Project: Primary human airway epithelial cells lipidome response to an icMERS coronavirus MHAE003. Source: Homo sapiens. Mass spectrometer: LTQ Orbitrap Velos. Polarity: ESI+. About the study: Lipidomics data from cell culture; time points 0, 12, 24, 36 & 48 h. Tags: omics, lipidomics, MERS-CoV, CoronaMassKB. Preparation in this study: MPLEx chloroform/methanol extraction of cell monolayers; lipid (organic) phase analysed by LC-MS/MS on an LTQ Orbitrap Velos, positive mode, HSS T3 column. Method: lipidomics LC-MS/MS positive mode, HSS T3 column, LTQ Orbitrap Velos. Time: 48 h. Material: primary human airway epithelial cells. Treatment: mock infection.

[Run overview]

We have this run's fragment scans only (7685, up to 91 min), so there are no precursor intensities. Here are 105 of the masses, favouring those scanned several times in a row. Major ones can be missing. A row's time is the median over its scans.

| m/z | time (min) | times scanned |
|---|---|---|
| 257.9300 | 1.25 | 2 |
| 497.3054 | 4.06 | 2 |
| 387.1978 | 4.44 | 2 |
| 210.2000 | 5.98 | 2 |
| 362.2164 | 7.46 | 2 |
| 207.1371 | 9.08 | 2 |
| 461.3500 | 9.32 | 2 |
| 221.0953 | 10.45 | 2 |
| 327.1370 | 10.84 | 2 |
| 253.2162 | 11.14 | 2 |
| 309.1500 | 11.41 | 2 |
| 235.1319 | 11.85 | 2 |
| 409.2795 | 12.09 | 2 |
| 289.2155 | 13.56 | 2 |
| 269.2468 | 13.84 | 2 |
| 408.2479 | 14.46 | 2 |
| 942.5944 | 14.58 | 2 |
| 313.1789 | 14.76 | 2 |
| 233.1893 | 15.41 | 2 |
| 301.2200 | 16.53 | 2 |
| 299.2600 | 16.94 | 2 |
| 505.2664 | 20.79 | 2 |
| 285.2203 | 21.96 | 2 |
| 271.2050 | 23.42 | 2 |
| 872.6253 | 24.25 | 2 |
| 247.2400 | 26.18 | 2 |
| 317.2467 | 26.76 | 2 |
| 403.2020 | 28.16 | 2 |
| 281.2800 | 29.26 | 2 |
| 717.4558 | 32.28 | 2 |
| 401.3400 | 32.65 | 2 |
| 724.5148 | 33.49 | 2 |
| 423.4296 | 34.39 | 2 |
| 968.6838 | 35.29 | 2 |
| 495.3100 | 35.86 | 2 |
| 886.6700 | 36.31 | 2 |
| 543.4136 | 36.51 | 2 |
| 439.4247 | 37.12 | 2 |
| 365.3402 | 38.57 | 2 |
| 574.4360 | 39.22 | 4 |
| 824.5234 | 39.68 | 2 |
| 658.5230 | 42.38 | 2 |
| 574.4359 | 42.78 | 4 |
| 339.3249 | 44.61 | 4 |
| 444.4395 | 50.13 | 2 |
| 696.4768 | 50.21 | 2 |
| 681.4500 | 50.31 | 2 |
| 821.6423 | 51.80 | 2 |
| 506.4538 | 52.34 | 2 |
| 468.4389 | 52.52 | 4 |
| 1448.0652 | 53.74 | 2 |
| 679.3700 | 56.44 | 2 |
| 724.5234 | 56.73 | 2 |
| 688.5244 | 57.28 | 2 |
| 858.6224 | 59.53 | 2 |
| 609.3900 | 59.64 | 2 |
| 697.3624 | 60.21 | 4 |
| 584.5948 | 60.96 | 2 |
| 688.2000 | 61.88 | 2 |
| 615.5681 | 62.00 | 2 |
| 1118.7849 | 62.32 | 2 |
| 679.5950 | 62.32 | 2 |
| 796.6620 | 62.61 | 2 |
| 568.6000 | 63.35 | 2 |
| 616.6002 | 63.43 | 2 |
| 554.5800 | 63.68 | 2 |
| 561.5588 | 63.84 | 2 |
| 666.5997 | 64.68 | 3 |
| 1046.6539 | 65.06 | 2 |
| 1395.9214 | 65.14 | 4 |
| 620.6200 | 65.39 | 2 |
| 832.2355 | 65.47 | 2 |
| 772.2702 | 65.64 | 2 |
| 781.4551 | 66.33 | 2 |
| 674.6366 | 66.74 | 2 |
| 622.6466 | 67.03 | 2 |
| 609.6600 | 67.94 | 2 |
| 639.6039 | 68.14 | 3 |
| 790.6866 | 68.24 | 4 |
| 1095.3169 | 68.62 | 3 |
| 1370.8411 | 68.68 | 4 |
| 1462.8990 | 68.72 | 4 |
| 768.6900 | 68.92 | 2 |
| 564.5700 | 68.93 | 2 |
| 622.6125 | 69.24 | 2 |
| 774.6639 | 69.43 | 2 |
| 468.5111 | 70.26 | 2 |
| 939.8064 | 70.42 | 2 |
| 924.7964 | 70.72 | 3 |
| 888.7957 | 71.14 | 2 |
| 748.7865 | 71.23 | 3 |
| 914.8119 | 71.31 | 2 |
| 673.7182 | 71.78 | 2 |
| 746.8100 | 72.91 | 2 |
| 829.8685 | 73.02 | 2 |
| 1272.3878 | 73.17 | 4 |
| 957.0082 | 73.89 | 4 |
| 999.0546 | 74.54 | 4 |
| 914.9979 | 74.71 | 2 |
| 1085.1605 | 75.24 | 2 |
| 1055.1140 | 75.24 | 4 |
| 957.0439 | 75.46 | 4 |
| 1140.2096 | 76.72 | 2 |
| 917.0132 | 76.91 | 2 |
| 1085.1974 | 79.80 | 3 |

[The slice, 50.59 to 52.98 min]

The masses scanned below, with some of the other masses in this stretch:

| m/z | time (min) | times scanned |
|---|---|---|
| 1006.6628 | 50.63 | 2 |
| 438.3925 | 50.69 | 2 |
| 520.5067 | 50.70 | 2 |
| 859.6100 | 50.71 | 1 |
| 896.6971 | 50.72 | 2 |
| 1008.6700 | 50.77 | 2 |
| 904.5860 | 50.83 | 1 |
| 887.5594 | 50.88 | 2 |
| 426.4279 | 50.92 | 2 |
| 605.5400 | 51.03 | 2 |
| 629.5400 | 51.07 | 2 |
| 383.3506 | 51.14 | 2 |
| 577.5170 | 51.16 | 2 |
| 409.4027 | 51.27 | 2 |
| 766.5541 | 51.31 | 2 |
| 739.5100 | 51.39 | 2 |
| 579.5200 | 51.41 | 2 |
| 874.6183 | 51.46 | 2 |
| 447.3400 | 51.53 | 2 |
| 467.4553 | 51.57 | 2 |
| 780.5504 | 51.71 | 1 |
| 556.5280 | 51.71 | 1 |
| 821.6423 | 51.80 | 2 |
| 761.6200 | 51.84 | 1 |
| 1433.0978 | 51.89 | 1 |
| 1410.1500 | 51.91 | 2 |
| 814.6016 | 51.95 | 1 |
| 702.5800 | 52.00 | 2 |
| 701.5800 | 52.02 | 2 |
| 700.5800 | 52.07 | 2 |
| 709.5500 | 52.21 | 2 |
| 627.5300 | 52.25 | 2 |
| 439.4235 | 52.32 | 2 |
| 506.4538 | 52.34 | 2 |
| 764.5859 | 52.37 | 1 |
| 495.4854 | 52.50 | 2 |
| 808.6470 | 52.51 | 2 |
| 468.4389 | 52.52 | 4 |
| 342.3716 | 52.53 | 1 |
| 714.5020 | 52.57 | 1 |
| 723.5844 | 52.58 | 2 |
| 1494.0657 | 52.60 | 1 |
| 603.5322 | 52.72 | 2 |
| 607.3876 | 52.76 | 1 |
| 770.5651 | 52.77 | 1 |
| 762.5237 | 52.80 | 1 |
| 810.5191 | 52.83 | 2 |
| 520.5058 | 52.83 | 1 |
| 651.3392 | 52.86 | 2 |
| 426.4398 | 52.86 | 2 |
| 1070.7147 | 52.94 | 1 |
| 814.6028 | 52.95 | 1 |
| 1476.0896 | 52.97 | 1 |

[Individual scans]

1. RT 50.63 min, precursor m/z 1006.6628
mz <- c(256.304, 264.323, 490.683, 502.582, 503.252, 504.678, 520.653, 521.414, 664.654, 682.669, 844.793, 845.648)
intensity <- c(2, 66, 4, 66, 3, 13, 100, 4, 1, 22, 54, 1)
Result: Ion formula C52H96NO17+; adduct and structure open. A better scan would help confirm this. Much of the strong signal is not assigned to this ion.

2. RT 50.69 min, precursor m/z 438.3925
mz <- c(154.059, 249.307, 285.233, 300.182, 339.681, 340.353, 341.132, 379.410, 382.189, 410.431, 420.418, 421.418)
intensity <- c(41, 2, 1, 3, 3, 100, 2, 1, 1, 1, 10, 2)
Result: Ion formula C27H52NO3+; adduct and structure open. A better scan would help confirm this. Much of the strong signal is not assigned to this ion.

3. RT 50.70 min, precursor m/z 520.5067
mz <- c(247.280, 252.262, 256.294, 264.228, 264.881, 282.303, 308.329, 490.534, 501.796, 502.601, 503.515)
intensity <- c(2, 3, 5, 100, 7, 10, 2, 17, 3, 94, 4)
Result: Ion formula C34H66NO2+; adduct and structure open. A better scan would help confirm this. Much of the strong signal is not assigned to this ion.

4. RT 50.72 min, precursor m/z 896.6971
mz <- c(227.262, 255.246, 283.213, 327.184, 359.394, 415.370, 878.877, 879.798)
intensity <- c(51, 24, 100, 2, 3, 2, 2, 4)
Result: Ion formula probably C48H98NO13+. A better scan would help confirm this. Estimated probability 0.78.

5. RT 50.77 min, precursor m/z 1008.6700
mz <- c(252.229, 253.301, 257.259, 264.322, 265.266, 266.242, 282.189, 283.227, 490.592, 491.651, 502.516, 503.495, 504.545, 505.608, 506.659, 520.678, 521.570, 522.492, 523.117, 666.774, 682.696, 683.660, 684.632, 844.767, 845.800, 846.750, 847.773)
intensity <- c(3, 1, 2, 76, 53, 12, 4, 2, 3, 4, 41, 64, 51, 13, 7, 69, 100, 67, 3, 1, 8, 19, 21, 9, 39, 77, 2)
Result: Ion formula probably C52H96NO17+. What was isolated is the M+2 isotope of that ion.

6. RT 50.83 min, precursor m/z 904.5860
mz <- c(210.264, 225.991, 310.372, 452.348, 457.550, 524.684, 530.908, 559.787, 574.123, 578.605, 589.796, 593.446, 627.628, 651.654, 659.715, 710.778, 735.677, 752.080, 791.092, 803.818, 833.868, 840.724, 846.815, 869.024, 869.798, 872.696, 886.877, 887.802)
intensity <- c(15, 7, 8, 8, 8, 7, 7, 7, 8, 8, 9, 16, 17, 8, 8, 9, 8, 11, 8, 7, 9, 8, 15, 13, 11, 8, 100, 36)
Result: Ion formula probably C47H87NO13P+. Much of the strong signal is not assigned to this ion.

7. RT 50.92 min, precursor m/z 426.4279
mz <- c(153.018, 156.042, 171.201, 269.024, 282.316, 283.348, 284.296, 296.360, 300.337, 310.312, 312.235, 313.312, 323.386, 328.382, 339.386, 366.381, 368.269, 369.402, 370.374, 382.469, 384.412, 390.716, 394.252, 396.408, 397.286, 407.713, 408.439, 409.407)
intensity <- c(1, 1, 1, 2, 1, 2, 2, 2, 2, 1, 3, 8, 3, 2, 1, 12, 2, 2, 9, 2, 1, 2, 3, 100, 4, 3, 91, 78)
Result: Ion formula probably C27H56NO2+. Much of the strong signal is not assigned to this ion.

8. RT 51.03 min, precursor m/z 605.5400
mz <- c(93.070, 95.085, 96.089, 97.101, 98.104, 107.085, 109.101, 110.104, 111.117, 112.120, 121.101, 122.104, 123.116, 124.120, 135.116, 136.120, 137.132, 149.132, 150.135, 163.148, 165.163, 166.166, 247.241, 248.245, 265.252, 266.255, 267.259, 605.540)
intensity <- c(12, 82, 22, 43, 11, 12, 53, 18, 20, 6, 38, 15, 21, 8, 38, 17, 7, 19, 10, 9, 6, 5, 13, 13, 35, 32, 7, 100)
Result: Ion formula probably C39H71O4+. What was isolated is the M+2 isotope of that ion. Estimated probability 0.54.

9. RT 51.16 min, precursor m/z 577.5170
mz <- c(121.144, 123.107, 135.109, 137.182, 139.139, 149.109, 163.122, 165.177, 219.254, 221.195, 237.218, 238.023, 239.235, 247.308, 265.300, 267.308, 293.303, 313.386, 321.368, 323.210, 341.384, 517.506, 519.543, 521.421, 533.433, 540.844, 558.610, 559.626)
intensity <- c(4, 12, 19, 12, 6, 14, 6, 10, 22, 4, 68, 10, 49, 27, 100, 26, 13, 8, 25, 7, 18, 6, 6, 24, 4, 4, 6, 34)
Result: Ion formula C37H69O4+; adduct and structure open. A better scan would help confirm this. Much of the strong signal is not assigned to this ion.

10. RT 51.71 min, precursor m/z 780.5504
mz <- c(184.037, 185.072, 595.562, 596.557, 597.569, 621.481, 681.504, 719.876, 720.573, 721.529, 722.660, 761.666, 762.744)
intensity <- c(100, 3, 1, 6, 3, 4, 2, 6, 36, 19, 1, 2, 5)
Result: Ion C44H79NO8P+, likely [M+H]+ of C44H78NO8P; structure open. Estimated probability 0.91.
Peaks: 184.037 C4H11NO5P+; 596.557 C37H74NO4+

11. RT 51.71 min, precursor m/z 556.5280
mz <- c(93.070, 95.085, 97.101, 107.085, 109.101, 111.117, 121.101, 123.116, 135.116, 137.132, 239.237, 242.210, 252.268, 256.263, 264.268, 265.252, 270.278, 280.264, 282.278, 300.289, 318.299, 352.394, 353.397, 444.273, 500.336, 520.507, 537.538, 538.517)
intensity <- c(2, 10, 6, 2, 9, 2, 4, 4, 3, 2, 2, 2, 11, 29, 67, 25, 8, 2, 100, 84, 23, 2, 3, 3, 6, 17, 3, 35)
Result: Ion C34H70NO4+, likely [M+H]+ of C34H69NO4; structure open. Estimated probability 0.96. Class: Sphingolipids.
Peaks: 95.085 C7H11+; 97.101 C7H13+; 109.101 C8H13+; 121.101 C9H13+; 123.116 C9H15+; 252.268 C17H34N+; 256.263 C16H34NO+; 264.268 C18H34N+; 265.252 C18H33O+; 270.278 C17H36NO+; 282.278 C18H36NO+; 300.289 C18H38NO2+; 318.299 C18H40NO3+; 520.507 C34H66NO2+ (2 H2O lost); 538.517 C34H68NO3+ (H2O lost)

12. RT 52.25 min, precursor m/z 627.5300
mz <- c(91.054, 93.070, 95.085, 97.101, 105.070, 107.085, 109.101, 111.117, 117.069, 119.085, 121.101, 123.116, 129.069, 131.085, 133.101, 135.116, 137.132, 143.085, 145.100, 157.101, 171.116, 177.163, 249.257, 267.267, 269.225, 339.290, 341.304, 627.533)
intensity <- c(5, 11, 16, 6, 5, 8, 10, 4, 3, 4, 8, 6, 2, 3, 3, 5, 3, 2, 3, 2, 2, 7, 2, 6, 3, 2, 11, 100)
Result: Ion C41H71O4+, likely [M+H-H2O]+ of C41H72O5; structure open. Estimated probability 0.93. Class: Glycerolipids.
Peaks: 91.054 C7H7+; 93.070 C7H9+; 95.085 C7H11+; 97.101 C7H13+; 105.070 C8H9+; 107.085 C8H11+; 109.101 C8H13+; 111.117 C8H15+; 117.069 C9H9+; 119.085 C9H11+; 121.101 C9H13+; 123.116 C9H15+; 129.069 C10H9+; 131.085 C10H11+; 133.101 C10H13+; 135.116 C10H15+; 137.132 C10H17+; 143.085 C11H11+; 145.100 C11H13+; 157.101 C12H13+; 171.116 C13H15+; 177.163 C13H21+; 249.257 C18H33+; 267.267 C18H35O+; 269.225 C20H29+; 339.290 C21H39O3+; 341.304 C21H41O3+; 627.533 precursor

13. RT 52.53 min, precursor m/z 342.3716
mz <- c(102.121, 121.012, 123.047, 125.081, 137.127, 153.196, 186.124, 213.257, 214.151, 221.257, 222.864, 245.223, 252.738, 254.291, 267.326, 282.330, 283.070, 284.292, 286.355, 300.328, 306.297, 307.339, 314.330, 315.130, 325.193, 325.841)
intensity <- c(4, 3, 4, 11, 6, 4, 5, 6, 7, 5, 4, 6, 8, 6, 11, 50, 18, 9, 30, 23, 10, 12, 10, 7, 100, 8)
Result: Ion formula probably C22H48NO+. Much of the strong signal is not assigned to this ion.

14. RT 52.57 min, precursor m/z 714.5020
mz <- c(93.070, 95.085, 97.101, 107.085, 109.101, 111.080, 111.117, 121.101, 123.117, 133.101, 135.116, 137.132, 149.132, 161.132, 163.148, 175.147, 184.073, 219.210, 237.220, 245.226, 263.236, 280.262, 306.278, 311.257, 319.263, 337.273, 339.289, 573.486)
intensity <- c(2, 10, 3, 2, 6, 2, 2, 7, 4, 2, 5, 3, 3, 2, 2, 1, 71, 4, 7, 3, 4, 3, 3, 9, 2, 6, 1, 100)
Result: Ion formula C39H73NO8P+; adduct and structure open. Estimated probability 1.00.
Peaks: 95.085 C7H11+; 109.101 C8H13+; 121.101 C9H13+; 123.117 C9H15+; 135.116 C10H15+; 184.073 C5H15NO4P+; 237.220 C16H29O+; 263.236 C18H31O+; 311.257 C19H35O3+; 337.273 C21H37O3+; 573.486 C37H65O4+

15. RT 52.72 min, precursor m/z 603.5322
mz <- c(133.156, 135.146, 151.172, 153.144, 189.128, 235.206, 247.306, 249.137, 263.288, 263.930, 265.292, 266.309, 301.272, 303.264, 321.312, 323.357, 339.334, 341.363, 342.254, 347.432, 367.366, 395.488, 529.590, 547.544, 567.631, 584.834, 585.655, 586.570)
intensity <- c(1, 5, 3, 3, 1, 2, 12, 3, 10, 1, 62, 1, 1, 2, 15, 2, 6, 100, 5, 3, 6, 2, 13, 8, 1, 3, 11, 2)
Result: Ion formula C39H71O4+; adduct and structure open. A better scan would help confirm this.

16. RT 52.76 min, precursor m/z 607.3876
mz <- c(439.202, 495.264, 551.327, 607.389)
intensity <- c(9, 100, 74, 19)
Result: Ion formula probably C38H56O4P+. Estimated probability 0.70.
Possible structures for C38H55O4P [M+H]+ (probability): CC(C)(C)c1ccc(OP(=O)(Oc2ccc(C(C)(C)C)cc2C(C)(C)C)Oc2ccc(C(C)(C)C)cc2C(C)(C)C)cc1 (in silico), p=0.14; none of these, p=0.86
Peaks: 439.202 C26H32O4P+; 495.264 C30H40O4P+; 551.327 C34H48O4P+ (C4H8 lost); 607.389 precursor

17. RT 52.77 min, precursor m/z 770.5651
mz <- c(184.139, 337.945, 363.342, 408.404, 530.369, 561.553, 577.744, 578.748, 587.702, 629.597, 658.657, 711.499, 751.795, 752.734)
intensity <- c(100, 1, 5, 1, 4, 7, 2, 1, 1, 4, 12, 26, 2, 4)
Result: Ion formula probably C43H81NO8P+.

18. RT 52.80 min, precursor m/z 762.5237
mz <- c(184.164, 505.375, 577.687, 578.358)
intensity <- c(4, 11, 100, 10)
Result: Ion formula probably C40H77NO10P+. Much of the strong signal is not assigned to this ion.

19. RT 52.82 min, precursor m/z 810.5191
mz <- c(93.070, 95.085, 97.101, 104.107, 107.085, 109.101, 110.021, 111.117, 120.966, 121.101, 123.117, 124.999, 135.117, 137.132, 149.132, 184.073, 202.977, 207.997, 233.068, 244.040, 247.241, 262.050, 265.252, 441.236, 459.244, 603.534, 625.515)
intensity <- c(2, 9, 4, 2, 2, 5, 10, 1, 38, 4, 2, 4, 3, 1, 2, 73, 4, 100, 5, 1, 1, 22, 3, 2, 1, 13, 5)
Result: Tentatively the lipid PS 36:2 (C42H78NO10P, [M+Na]+). Estimated probability 0.58.
Peaks: 95.085 C7H11+; 109.101 C8H13+; 110.021 C3H5NNaO2+; 207.997 C3H8NNaO6P+

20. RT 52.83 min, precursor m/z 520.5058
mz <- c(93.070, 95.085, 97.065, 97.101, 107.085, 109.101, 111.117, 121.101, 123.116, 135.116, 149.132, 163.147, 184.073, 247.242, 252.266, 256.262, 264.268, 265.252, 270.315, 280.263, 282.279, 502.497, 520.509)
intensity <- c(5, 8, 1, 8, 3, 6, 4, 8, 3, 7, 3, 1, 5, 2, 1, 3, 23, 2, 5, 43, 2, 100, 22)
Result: Ion formula C34H66NO2+; adduct and structure open. Estimated probability 1.00.
Peaks: 93.070 C7H9+; 95.085 C7H11+; 97.101 C7H13+; 109.101 C8H13+; 121.101 C9H13+; 135.116 C10H15+; 264.268 C18H34N+; 270.315 C18H40N+; 280.263 C18H34NO+; 502.497 C34H64NO+ (H2O lost); 520.509 precursor

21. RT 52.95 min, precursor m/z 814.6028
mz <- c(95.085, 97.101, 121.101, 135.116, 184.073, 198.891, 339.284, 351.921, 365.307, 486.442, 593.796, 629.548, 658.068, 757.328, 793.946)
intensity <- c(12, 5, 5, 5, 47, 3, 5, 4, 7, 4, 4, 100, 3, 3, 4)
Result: Low-mass fragments fit 135.116 C10H15+, 121.101 C9H13+, 97.101 C7H13+, 95.085 C7H11+.

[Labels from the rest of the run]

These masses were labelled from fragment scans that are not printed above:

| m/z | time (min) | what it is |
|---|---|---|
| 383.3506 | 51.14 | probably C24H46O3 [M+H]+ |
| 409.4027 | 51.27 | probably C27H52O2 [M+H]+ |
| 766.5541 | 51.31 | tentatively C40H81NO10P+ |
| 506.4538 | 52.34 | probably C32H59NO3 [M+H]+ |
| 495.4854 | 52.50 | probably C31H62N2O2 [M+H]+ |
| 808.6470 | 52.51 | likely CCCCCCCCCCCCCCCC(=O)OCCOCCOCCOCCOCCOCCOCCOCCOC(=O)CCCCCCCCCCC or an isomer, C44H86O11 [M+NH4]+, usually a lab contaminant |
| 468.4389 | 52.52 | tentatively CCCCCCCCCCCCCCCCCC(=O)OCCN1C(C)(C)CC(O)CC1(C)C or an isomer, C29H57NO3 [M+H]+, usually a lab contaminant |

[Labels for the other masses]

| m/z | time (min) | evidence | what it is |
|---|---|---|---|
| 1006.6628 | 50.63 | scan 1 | probably C52H96NO17+ (the spectrum may be mixed) |
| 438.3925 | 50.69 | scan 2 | probably C27H52NO3+ (the spectrum may be mixed) |
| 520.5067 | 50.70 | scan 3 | probably C34H66NO2+ (the spectrum may be mixed) |
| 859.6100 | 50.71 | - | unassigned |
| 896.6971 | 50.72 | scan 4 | tentatively C48H98NO13+ |
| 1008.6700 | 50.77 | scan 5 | perhaps an isotope peak of C52H96NO17+ |
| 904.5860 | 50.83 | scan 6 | tentatively C47H87NO13P+ (the spectrum may be mixed) |
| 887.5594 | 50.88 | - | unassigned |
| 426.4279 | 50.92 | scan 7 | tentatively C27H56NO2+ (the spectrum may be mixed) |
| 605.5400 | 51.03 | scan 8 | perhaps an isotope peak of C39H71O4+ |
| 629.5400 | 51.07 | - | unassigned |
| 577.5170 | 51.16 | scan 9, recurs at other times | probably C37H69O4+ (the spectrum may be mixed) (perhaps background, or a peak's tail) |
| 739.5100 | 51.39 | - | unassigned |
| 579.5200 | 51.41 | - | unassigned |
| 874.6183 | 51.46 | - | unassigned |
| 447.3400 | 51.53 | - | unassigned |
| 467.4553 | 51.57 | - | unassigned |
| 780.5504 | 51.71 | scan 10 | probably C44H78NO8P [M+H]+ |
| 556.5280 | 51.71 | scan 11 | probably C34H69NO4 [M+H]+ |
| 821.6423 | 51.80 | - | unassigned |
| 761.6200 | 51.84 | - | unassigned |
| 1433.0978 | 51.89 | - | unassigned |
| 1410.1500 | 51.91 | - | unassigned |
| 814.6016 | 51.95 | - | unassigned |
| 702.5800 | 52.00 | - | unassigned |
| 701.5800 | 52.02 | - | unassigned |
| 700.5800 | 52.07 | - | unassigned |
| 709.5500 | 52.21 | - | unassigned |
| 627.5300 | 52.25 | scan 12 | probably C41H72O5 [M+H-H2O]+ |
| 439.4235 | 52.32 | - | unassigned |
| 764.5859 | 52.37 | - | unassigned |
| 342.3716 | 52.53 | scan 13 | tentatively C22H48NO+ (the spectrum may be mixed) |
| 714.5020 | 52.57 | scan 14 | C39H73NO8P+ |
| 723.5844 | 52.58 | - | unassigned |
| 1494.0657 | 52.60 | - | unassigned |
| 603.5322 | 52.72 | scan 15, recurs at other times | probably C39H71O4+ (perhaps background, or a peak's tail) |
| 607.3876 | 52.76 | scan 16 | tentatively C38H56O4P+ |
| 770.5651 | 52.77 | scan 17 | tentatively C43H81NO8P+ |
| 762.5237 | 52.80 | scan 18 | tentatively C40H77NO10P+ (the spectrum may be mixed) |
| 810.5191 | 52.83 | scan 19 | tentatively PS 36:2, C42H78NO10P [M+Na]+ |
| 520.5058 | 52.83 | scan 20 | C34H66NO2+ |
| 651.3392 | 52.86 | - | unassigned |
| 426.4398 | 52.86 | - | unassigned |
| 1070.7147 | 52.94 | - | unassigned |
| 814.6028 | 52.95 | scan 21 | unassigned |
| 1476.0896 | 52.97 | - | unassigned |